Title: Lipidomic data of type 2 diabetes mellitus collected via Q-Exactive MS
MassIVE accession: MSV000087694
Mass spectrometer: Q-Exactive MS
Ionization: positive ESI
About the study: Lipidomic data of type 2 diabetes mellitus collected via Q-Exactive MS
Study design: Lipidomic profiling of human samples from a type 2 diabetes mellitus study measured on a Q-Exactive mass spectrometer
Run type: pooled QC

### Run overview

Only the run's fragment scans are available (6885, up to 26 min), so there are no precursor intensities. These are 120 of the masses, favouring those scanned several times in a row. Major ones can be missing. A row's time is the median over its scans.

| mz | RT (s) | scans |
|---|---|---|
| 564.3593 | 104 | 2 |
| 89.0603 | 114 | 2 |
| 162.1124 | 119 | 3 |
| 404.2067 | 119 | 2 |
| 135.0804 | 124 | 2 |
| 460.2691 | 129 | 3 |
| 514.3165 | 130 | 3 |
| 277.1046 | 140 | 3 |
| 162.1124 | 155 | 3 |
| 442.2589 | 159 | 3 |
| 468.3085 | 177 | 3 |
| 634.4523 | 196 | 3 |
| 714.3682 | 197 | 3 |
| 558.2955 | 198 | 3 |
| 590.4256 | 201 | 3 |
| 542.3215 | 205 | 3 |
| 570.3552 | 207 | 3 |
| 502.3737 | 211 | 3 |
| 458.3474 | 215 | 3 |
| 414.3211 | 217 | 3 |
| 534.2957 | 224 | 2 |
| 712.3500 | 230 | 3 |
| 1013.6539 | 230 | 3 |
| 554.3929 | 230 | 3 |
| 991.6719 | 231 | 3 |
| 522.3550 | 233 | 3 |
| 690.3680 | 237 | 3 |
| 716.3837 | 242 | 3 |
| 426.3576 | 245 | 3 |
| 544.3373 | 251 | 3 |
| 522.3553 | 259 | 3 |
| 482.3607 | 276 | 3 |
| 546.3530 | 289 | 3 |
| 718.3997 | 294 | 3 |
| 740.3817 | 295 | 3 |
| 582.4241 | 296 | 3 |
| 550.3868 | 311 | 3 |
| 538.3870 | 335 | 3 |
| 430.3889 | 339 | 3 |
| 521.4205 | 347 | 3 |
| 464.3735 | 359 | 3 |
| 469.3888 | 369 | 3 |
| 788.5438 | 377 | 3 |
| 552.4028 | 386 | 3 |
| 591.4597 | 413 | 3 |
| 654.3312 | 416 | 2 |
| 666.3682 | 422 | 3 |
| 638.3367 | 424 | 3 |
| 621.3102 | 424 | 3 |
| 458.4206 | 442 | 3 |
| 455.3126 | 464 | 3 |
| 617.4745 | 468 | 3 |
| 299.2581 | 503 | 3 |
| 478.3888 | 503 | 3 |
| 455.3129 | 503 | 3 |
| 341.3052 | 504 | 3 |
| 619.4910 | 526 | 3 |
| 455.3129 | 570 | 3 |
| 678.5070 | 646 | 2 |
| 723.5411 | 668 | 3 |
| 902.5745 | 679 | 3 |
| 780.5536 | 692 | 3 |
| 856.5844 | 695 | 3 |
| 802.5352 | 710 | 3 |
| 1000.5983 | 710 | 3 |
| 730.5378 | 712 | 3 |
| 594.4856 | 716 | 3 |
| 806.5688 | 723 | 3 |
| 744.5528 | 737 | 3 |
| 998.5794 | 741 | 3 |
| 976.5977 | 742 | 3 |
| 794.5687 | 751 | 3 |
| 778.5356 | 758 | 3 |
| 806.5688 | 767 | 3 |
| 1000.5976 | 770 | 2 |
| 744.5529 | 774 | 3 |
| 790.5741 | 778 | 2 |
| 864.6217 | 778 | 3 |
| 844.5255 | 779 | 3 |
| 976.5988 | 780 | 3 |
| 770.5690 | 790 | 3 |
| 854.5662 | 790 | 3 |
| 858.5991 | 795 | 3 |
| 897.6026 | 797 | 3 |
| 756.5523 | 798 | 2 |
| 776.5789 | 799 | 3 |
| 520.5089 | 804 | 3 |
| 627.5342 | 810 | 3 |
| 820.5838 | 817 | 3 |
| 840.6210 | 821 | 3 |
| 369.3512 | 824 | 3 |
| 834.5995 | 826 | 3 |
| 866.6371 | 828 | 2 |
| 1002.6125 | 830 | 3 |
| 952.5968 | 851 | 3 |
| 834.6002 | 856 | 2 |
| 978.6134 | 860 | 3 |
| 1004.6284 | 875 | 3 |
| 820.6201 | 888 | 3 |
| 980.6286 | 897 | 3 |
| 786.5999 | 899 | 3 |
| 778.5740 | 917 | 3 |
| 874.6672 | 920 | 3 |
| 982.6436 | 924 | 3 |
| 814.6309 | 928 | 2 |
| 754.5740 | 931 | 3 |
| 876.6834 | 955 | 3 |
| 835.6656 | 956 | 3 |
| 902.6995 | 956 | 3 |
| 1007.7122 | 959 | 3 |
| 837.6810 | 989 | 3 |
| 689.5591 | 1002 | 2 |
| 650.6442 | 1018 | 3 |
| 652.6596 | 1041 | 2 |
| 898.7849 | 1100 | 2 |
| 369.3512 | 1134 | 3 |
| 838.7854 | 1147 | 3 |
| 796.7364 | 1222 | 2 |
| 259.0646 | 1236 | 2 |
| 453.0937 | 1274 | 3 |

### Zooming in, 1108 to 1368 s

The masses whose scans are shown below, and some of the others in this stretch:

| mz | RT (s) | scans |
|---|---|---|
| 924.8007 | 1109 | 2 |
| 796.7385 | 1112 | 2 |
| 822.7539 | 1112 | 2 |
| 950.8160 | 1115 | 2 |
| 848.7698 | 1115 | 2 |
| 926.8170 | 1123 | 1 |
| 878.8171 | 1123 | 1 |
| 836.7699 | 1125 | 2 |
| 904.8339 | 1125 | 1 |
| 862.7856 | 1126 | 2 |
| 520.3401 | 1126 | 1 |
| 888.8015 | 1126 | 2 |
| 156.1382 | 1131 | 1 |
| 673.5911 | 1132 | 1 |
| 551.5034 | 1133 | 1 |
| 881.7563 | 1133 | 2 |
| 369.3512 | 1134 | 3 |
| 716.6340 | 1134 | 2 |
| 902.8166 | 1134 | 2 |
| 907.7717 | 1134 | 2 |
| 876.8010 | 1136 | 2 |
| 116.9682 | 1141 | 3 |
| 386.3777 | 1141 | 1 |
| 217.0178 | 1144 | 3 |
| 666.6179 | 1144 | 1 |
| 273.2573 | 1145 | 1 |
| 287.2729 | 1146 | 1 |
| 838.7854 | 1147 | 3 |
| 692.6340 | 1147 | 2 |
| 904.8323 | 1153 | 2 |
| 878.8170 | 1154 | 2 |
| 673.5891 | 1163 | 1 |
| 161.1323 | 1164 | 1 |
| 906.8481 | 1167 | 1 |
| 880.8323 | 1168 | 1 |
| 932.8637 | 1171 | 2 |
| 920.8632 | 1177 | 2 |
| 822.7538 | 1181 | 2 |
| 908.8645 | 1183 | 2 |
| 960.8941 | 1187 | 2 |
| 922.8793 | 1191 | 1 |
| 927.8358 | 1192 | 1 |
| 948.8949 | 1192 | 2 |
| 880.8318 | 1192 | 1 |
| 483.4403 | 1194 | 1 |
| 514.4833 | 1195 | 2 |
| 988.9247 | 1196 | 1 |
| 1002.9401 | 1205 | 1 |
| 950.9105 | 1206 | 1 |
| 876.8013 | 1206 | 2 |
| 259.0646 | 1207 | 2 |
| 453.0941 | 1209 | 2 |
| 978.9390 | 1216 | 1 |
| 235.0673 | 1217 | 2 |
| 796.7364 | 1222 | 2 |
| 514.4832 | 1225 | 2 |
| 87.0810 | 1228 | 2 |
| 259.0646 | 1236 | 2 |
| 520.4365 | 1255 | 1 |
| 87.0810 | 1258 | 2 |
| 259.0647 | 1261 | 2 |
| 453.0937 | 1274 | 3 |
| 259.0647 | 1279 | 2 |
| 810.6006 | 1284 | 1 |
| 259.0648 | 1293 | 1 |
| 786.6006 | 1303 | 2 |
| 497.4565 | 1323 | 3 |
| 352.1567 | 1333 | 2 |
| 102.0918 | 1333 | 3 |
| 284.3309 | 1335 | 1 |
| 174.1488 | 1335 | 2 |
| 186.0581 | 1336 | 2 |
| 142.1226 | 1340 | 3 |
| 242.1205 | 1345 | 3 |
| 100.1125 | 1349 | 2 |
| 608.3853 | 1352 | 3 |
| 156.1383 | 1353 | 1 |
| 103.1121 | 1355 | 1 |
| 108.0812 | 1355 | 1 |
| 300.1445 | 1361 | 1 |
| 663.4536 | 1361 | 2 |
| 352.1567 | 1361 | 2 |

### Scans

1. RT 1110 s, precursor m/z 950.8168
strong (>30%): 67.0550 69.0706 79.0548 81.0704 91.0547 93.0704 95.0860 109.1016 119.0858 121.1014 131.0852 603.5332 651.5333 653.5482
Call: Composition C61H108NO6+; not identified further. Confidence 1.00.
Fragment ions:
- 131.0852 C10H11+
- 121.1014 C9H13+
- 119.0858 C9H11+
- 109.1016 C8H13+
- 95.0860 C7H11+
- 93.0704 C7H9+
- 91.0547 C7H7+
- 81.0704 C6H9+
- 79.0548 C6H7+
- 69.0706 C5H9+
- 67.0550 C5H7+

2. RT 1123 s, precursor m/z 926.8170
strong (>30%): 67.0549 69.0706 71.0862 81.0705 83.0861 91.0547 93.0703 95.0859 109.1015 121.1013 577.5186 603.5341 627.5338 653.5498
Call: Composition C57H109NNaO6+; not identified further. Another ion of the same compound would help confirm this. Confidence 0.97.
Fragment ions:
- 653.5498 C41H74NaO4+
- 627.5338 C39H72NaO4+
- 603.5341 C37H72NaO4+
- 577.5186 C35H70NaO4+
- 121.1013 C9H13+
- 109.1015 C8H13+
- 95.0859 C7H11+
- 93.0703 C7H9+
- 91.0547 C7H7+
- 83.0861 C6H11+
- 81.0705 C6H9+
- 71.0862 C5H11+
- 69.0706 C5H9+
- 67.0549 C5H7+

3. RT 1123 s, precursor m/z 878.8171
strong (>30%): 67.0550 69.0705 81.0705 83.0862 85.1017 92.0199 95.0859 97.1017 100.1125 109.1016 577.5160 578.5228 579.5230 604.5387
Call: Composition C55H108NO6+; not identified further. Confidence 0.99.
Fragment ions:
- 109.1016 C8H13+
- 97.1017 C7H13+
- 95.0859 C7H11+
- 85.1017 C6H13+
- 83.0862 C6H11+
- 81.0705 C6H9+
- 69.0705 C5H9+
- 67.0550 C5H7+

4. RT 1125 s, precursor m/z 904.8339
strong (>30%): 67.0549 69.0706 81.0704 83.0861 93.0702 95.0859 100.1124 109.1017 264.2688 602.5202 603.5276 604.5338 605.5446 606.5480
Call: Composition C57H110NO6+; not identified further. Confidence 1.00.
Fragment ions:
- 606.5480 C38H72NO4+
- 604.5338 C38H70NO4+
- 264.2688 C18H34N+
- 109.1017 C8H13+
- 95.0859 C7H11+
- 93.0702 C7H9+
- 83.0861 C6H11+
- 81.0704 C6H9+
- 69.0706 C5H9+
- 67.0549 C5H7+

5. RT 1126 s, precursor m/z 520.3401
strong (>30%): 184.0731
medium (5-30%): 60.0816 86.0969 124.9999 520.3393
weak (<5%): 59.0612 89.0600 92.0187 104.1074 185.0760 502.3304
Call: Lipid LPC 18:2 (C26H50NO7P, [M+H]+), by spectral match. The chain is known only by its carbons and double bonds.
Fragment ions:
- 520.3393 precursor
- 502.3304 C26H49NO6P+ (H2O lost)
- 184.0731 C5H15NO4P+
- 124.9999 C2H6O4P+
- 104.1074 C5H14NO+
- 86.0969 C5H12N+

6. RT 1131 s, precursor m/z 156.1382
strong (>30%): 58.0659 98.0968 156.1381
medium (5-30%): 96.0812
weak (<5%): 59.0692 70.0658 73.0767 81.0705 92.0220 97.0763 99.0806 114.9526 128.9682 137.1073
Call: [M+H]+ of C9H17NO; best candidate, uncertain: Triacetonamine, CC1(C)CC(=O)CC(C)(C)N1. Confidence 0.66.
Fragment ions:
- 156.1381 precursor
- 98.0968 C6H12N+ (C3H6O lost)
- 96.0812 C6H10N+ (C3H8O lost)
- 58.0659 C3H8N+ (C6H10O lost)
Candidates for C9H17NO [M+H]+, with the chance of each:
- Triacetonamine, CC1(C)CC(=O)CC(C)(C)N1: 0.66
- other: 0.34

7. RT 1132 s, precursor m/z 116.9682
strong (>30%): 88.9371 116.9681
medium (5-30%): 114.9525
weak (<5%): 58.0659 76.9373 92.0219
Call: Likely inorganic or metal-containing ion. Confidence 0.80.

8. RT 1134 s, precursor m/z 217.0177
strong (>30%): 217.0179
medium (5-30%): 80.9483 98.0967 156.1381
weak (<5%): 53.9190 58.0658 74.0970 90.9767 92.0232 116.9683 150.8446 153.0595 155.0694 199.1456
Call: Likely inorganic or metal-containing ion. A better scan would help confirm this. Confidence 0.78.

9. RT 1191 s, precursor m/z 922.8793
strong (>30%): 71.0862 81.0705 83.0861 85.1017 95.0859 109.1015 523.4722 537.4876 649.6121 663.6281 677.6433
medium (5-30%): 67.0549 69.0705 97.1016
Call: [M+NH4]+ of TG 55:0, C58H112O6 (rule-based lipid annotation).
Fragment ions:
- 663.6281 C43H83O4+
- 537.4876 C34H65O4+
- 523.4722 C33H63O4+
- 109.1015 C8H13+
- 97.1016 C7H13+
- 95.0859 C7H11+
- 85.1017 C6H13+
- 83.0861 C6H11+
- 81.0705 C6H9+
- 71.0862 C5H11+
- 69.0705 C5H9+
- 67.0549 C5H7+

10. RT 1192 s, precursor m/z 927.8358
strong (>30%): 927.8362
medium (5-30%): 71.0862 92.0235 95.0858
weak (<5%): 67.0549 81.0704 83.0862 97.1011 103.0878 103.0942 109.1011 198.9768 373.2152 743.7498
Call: Appears at about the same time as scan 9, and together they fit one molecule, C58H112O6, as [M+NH4]+ there and [M+Na]+ here. That would make the ion C58H112NaO6+.
Fragment ions:
- 927.8362 precursor
- 109.1011 C8H13+
- 97.1011 C7H13+
- 95.0858 C7H11+
- 83.0862 C6H11+
- 81.0704 C6H9+
- 71.0862 C5H11+
- 67.0549 C5H7+

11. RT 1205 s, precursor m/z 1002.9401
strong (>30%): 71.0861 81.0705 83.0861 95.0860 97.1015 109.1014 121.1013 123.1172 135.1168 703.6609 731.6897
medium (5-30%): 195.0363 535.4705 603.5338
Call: Composition C64H124NO6+; not identified further. Confidence 0.91.
Fragment ions:
- 703.6609 C46H87O4+
- 135.1168 C10H15+
- 123.1172 C9H15+
- 121.1013 C9H13+
- 109.1014 C8H13+
- 97.1015 C7H13+
- 95.0860 C7H11+
- 83.0861 C6H11+
- 81.0705 C6H9+
- 71.0861 C5H11+

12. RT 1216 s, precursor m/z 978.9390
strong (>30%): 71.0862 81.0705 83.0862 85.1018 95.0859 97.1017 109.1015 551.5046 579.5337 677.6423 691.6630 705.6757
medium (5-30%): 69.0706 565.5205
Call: Composition C62H124NO6+; not identified further. Confidence 0.98.
Fragment ions:
- 705.6757 C46H89O4+
- 691.6630 C45H87O4+
- 565.5205 C36H69O4+
- 551.5046 C35H67O4+
- 109.1015 C8H13+
- 97.1017 C7H13+
- 95.0859 C7H11+
- 85.1018 C6H13+
- 83.0862 C6H11+
- 81.0705 C6H9+
- 71.0862 C5H11+
- 69.0706 C5H9+

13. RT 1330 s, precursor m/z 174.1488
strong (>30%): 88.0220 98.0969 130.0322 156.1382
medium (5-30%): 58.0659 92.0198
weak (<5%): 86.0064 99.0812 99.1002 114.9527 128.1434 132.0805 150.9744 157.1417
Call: Composition C9H20NO2+; not identified further. Confidence 1.00.
Fragment ions:
- 156.1382 C9H18NO+ (H2O lost)
- 98.0969 C6H12N+ (C3H8O2 lost)
- 58.0659 C3H8N+ (C6H12O2 lost)

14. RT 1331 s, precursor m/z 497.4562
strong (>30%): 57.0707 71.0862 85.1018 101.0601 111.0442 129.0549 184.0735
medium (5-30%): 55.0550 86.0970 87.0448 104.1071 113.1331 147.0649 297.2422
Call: Low-mass fragments fit 129.0549 C6H9O3+, 113.1331 C8H17+, 111.0442 C6H7O2+, 104.1071 C5H14NO+, 101.0601 C5H9O2+, 87.0448 C4H7O2+, 86.0970 C5H12N+, 85.1018 C6H13+, 71.0862 C5H11+. Commonly read as 104.1071 (choline), though other structures fit.

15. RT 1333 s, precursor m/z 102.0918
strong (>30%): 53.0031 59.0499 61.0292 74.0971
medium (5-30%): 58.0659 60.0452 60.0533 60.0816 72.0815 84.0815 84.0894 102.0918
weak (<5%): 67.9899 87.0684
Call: Ion formula probably C5H12NO+. Confidence 0.90.
Fragment ions:
- 102.0918 precursor
- 84.0815 C5H10N+ (H2O lost)
- 74.0971 C4H12N+ (CO lost)
- 72.0815 C4H10N+ (CH2O lost)
- 60.0816 C3H10N+ (C2H2O lost)
- 60.0452 C2H6NO+ (C3H6 lost)
- 59.0499 C3H7O+ (C2H5N lost)
- 58.0659 C3H8N+ (C2H4O lost)

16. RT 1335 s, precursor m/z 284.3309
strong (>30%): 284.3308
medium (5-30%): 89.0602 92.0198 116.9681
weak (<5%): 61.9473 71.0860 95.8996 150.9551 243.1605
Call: Ion formula probably C19H42N+. A better scan would help confirm this.

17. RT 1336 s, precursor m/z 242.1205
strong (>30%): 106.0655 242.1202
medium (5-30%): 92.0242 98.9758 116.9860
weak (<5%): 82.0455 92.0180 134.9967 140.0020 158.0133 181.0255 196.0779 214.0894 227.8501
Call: Low-mass fragments fit 106.0655 C7H8N+.

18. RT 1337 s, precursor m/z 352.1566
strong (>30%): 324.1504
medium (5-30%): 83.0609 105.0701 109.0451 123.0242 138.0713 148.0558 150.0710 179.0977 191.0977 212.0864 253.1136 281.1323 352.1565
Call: Low-mass fragments fit 105.0701 C8H9+, 83.0609 C4H7N2+.

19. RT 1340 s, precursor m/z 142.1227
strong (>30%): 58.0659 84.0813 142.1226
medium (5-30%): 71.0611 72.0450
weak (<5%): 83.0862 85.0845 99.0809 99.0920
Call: C8H16NO+; most likely C8H15NO as [M+H]+. No structure assigned. Confidence 0.72.
Fragment ions:
- 142.1226 precursor
- 84.0813 C5H10N+ (C3H6O lost)
- 72.0450 C3H6NO+ (C5H10 lost)
- 58.0659 C3H8N+ (C5H8O lost)

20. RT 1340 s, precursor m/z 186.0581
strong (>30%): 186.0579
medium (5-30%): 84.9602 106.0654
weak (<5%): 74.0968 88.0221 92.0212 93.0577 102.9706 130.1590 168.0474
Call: Ion formula probably C8H12NO2S+. May be an in-source fragment. Confidence 0.86.
Fragment ions:
- 186.0579 precursor
- 168.0474 C8H10NOS+ (H2O lost)
- 106.0654 C7H8N+ (CH4O2S lost)
- 93.0577 C6H7N+•
- 88.0221 C3H6NS+ (C5H6O2 lost)

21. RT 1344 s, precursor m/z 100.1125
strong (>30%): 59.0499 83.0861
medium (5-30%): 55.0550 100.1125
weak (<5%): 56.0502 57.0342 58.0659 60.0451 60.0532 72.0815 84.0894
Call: Composition C6H14N+; not identified further. Confidence 0.97.
Fragment ions:
- 100.1125 precursor
- 83.0861 C6H11+ (NH3 lost)
- 55.0550 C4H7+ (C2H7N lost)

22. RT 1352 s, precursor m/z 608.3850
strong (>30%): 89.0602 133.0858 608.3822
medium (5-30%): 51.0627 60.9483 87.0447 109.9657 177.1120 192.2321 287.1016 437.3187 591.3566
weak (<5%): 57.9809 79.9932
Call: [M+NH4]+ of C26H54O14; best candidate, uncertain: HO-PEG13-OH, OCCOCCOCCOCCOCCOCCOCCOCCOCCOCCOCCOCCOCCO. Confidence 0.68.
Fragment ions:
- 608.3822 precursor
- 177.1120 C8H17O4+
- 133.0858 C6H13O3+
- 89.0602 C4H9O2+
- 87.0447 C4H7O2+
Candidates for C26H54O14 [M+NH4]+, with the chance of each:
- HO-PEG13-OH, OCCOCCOCCOCCOCCOCCOCCOCCOCCOCCOCCOCCOCCO: 0.68
- other: 0.32

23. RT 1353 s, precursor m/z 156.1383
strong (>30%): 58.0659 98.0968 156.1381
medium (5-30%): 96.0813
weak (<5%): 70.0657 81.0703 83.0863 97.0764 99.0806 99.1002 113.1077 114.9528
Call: [M+H]+ of C9H17NO; best candidate, uncertain: Triacetonamine, CC1(C)CC(=O)CC(C)(C)N1. Confidence 0.66.
Fragment ions:
- 156.1381 precursor
- 98.0968 C6H12N+ (C3H6O lost)
- 96.0813 C6H10N+ (C3H8O lost)
- 58.0659 C3H8N+ (C6H10O lost)
Candidates for C9H17NO [M+H]+, with the chance of each:
- Triacetonamine, CC1(C)CC(=O)CC(C)(C)N1: 0.66
- other: 0.34

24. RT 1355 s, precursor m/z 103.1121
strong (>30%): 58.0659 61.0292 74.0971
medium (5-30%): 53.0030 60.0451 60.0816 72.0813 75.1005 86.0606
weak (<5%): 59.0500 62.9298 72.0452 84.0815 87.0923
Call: Low-mass fragments fit 74.0971 C4H12N+, 72.0813 C4H10N+.

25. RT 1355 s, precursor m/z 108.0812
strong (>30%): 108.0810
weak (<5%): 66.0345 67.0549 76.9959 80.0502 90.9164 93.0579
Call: Composition C7H10N+; not identified further. Confidence 0.91.
Fragment ions:
- 108.0810 precursor
- 93.0579 C6H7N+•
- 80.0502 C5H6N+ (C2H4 lost)
- 67.0549 C5H7+ (C2H3N lost)
- 66.0345 C4H4N+ (C3H6 lost)

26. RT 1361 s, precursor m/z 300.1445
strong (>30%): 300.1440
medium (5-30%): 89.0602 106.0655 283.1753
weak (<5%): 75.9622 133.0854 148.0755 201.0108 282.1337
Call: Formula candidates: C14H22NO6+, score 0.87. The first would be C14H21NO6 as [M+H]+. Under C14H22NO6+: fragment formulas: 282.1337 C14H20NO5+, 148.0755 C9H10NO+, 133.0854 C6H13O3+, 106.0655 C7H8N+, 89.0602 C4H9O2+.

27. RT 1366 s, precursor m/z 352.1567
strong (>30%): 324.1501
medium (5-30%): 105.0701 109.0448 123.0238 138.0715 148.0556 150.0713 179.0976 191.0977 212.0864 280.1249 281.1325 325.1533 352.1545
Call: Low-mass fragments fit 105.0701 C8H9+.

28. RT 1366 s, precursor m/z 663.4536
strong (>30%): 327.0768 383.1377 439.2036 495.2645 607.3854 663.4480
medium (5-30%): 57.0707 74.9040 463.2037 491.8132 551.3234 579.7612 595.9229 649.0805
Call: Ion formula probably C42H64O4P+. The call may need more than this one scan.

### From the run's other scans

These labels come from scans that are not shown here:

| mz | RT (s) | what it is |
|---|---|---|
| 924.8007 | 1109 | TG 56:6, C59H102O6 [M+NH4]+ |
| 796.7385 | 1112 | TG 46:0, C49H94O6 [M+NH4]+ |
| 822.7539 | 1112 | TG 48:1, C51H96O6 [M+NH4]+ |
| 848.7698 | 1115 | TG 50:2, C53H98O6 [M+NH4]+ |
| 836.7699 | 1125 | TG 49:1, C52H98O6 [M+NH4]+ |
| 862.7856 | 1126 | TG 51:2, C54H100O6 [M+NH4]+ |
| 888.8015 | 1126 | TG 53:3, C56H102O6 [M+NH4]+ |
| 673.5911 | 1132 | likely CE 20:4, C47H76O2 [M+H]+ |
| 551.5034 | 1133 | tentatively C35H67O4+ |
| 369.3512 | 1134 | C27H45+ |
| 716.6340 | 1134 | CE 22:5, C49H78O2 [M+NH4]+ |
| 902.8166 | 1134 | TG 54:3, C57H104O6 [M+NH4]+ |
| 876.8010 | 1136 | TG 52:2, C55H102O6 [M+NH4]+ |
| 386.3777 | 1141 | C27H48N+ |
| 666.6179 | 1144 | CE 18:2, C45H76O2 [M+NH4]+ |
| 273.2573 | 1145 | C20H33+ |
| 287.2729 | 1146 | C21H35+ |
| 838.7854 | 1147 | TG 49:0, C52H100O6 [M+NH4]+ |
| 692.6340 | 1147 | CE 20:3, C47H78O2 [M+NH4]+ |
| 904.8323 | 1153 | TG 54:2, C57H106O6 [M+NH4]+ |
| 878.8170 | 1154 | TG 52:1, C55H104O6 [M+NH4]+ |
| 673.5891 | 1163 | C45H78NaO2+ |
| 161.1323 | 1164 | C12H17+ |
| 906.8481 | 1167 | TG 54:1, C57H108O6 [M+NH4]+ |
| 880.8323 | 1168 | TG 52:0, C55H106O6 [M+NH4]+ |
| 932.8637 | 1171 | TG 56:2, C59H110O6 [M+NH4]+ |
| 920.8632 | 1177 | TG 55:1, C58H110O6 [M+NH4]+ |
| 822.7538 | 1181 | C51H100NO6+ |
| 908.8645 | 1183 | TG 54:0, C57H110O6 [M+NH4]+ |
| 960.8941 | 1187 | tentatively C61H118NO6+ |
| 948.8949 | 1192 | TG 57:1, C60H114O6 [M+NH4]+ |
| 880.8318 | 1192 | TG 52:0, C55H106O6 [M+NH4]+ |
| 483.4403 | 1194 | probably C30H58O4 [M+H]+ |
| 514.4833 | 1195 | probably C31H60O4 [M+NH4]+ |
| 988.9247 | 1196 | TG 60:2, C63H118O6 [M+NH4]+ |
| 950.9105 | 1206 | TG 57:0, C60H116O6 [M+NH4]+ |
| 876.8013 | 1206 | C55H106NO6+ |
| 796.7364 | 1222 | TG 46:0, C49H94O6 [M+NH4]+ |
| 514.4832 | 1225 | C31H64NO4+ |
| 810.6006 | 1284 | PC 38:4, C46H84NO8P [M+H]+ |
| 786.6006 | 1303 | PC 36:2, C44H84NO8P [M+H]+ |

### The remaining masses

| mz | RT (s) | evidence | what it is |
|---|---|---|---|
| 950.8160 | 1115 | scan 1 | C61H108NO6+ |
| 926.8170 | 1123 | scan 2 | probably C57H109NNaO6+ |
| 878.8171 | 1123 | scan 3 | C55H108NO6+ |
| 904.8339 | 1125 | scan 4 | C57H110NO6+ |
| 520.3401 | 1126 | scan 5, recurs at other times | putatively LPC 18:2, C26H50NO7P [M+H]+ (perhaps background, or a peak's tail) |
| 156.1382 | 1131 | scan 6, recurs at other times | tentatively Triacetonamine, C9H17NO [M+H]+, usually a lab contaminant (perhaps background, or a peak's tail) |
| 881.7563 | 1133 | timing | probably [M+Na]+ of the molecule that gives 876.8010 (TG 52:2) |
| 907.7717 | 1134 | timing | probably [M+Na]+ of the molecule that gives 902.8166 (TG 54:3) |
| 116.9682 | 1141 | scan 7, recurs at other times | probably an inorganic or metal-containing ion (perhaps background, or a peak's tail) |
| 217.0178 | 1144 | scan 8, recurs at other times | probably an inorganic or metal-containing ion (perhaps background, or a peak's tail) |
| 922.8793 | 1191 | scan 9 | TG 55:0, C58H112O6 [M+NH4]+ |
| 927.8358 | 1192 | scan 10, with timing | probably [M+Na]+ of the molecule that gives 922.8793 (TG 55:0) |
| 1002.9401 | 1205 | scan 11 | C64H124NO6+ |
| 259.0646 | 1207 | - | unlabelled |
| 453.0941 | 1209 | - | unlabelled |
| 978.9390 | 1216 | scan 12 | C62H124NO6+ |
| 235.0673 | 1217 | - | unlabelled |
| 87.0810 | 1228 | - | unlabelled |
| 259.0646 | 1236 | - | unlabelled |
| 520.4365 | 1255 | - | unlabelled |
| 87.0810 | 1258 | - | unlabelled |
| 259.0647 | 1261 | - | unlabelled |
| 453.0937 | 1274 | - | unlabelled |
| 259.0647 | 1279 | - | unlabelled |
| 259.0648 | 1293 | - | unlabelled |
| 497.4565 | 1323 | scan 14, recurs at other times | unlabelled (perhaps background, or a peak's tail) |
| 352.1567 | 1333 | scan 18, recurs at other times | unlabelled (perhaps background, or a peak's tail) |
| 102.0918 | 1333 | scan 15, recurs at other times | tentatively C5H12NO+ (perhaps background, or a peak's tail) |
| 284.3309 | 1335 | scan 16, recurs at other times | tentatively C19H42N+ (perhaps background, or a peak's tail) |
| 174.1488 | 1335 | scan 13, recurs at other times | C9H20NO2+ (perhaps background, or a peak's tail) |
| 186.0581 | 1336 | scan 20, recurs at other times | tentatively C8H12NO2S+ (perhaps background, or a peak's tail) |
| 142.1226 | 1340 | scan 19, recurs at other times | probably C8H15NO [M+H]+ (perhaps background, or a peak's tail) |
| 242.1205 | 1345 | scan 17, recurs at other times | unlabelled (perhaps background, or a peak's tail) |
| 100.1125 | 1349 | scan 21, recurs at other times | C6H14N+ (perhaps background, or a peak's tail) |
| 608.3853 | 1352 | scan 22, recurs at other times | tentatively HO-PEG13-OH, C26H54O14 [M+NH4]+, usually a lab contaminant (perhaps background, or a peak's tail) |
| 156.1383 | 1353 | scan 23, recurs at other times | tentatively Triacetonamine, C9H17NO [M+H]+, usually a lab contaminant (perhaps background, or a peak's tail) |
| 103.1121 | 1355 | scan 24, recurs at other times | unlabelled (perhaps background, or a peak's tail) |
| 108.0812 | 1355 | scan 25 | C7H10N+ |
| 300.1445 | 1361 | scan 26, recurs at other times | unlabelled (perhaps background, or a peak's tail) |
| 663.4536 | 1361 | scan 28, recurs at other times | tentatively C42H64O4P+ (perhaps background, or a peak's tail) |
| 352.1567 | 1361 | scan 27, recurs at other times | unlabelled (perhaps background, or a peak's tail) |

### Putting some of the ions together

- At 1134 s, 2 masses probably come from one molecule, TG 54:3 (C57H104O6): 902.8166 [M+NH4]+ and 907.7717 [M+Na]+.
- At 1136 s, 2 masses probably come from one molecule, TG 52:2 (C55H102O6): 876.8010 [M+NH4]+ and 881.7563 [M+Na]+.
- At 1191 s, 2 masses probably come from one molecule, TG 55:0 (C58H112O6): 922.8793 [M+NH4]+ and 927.8358 [M+Na]+.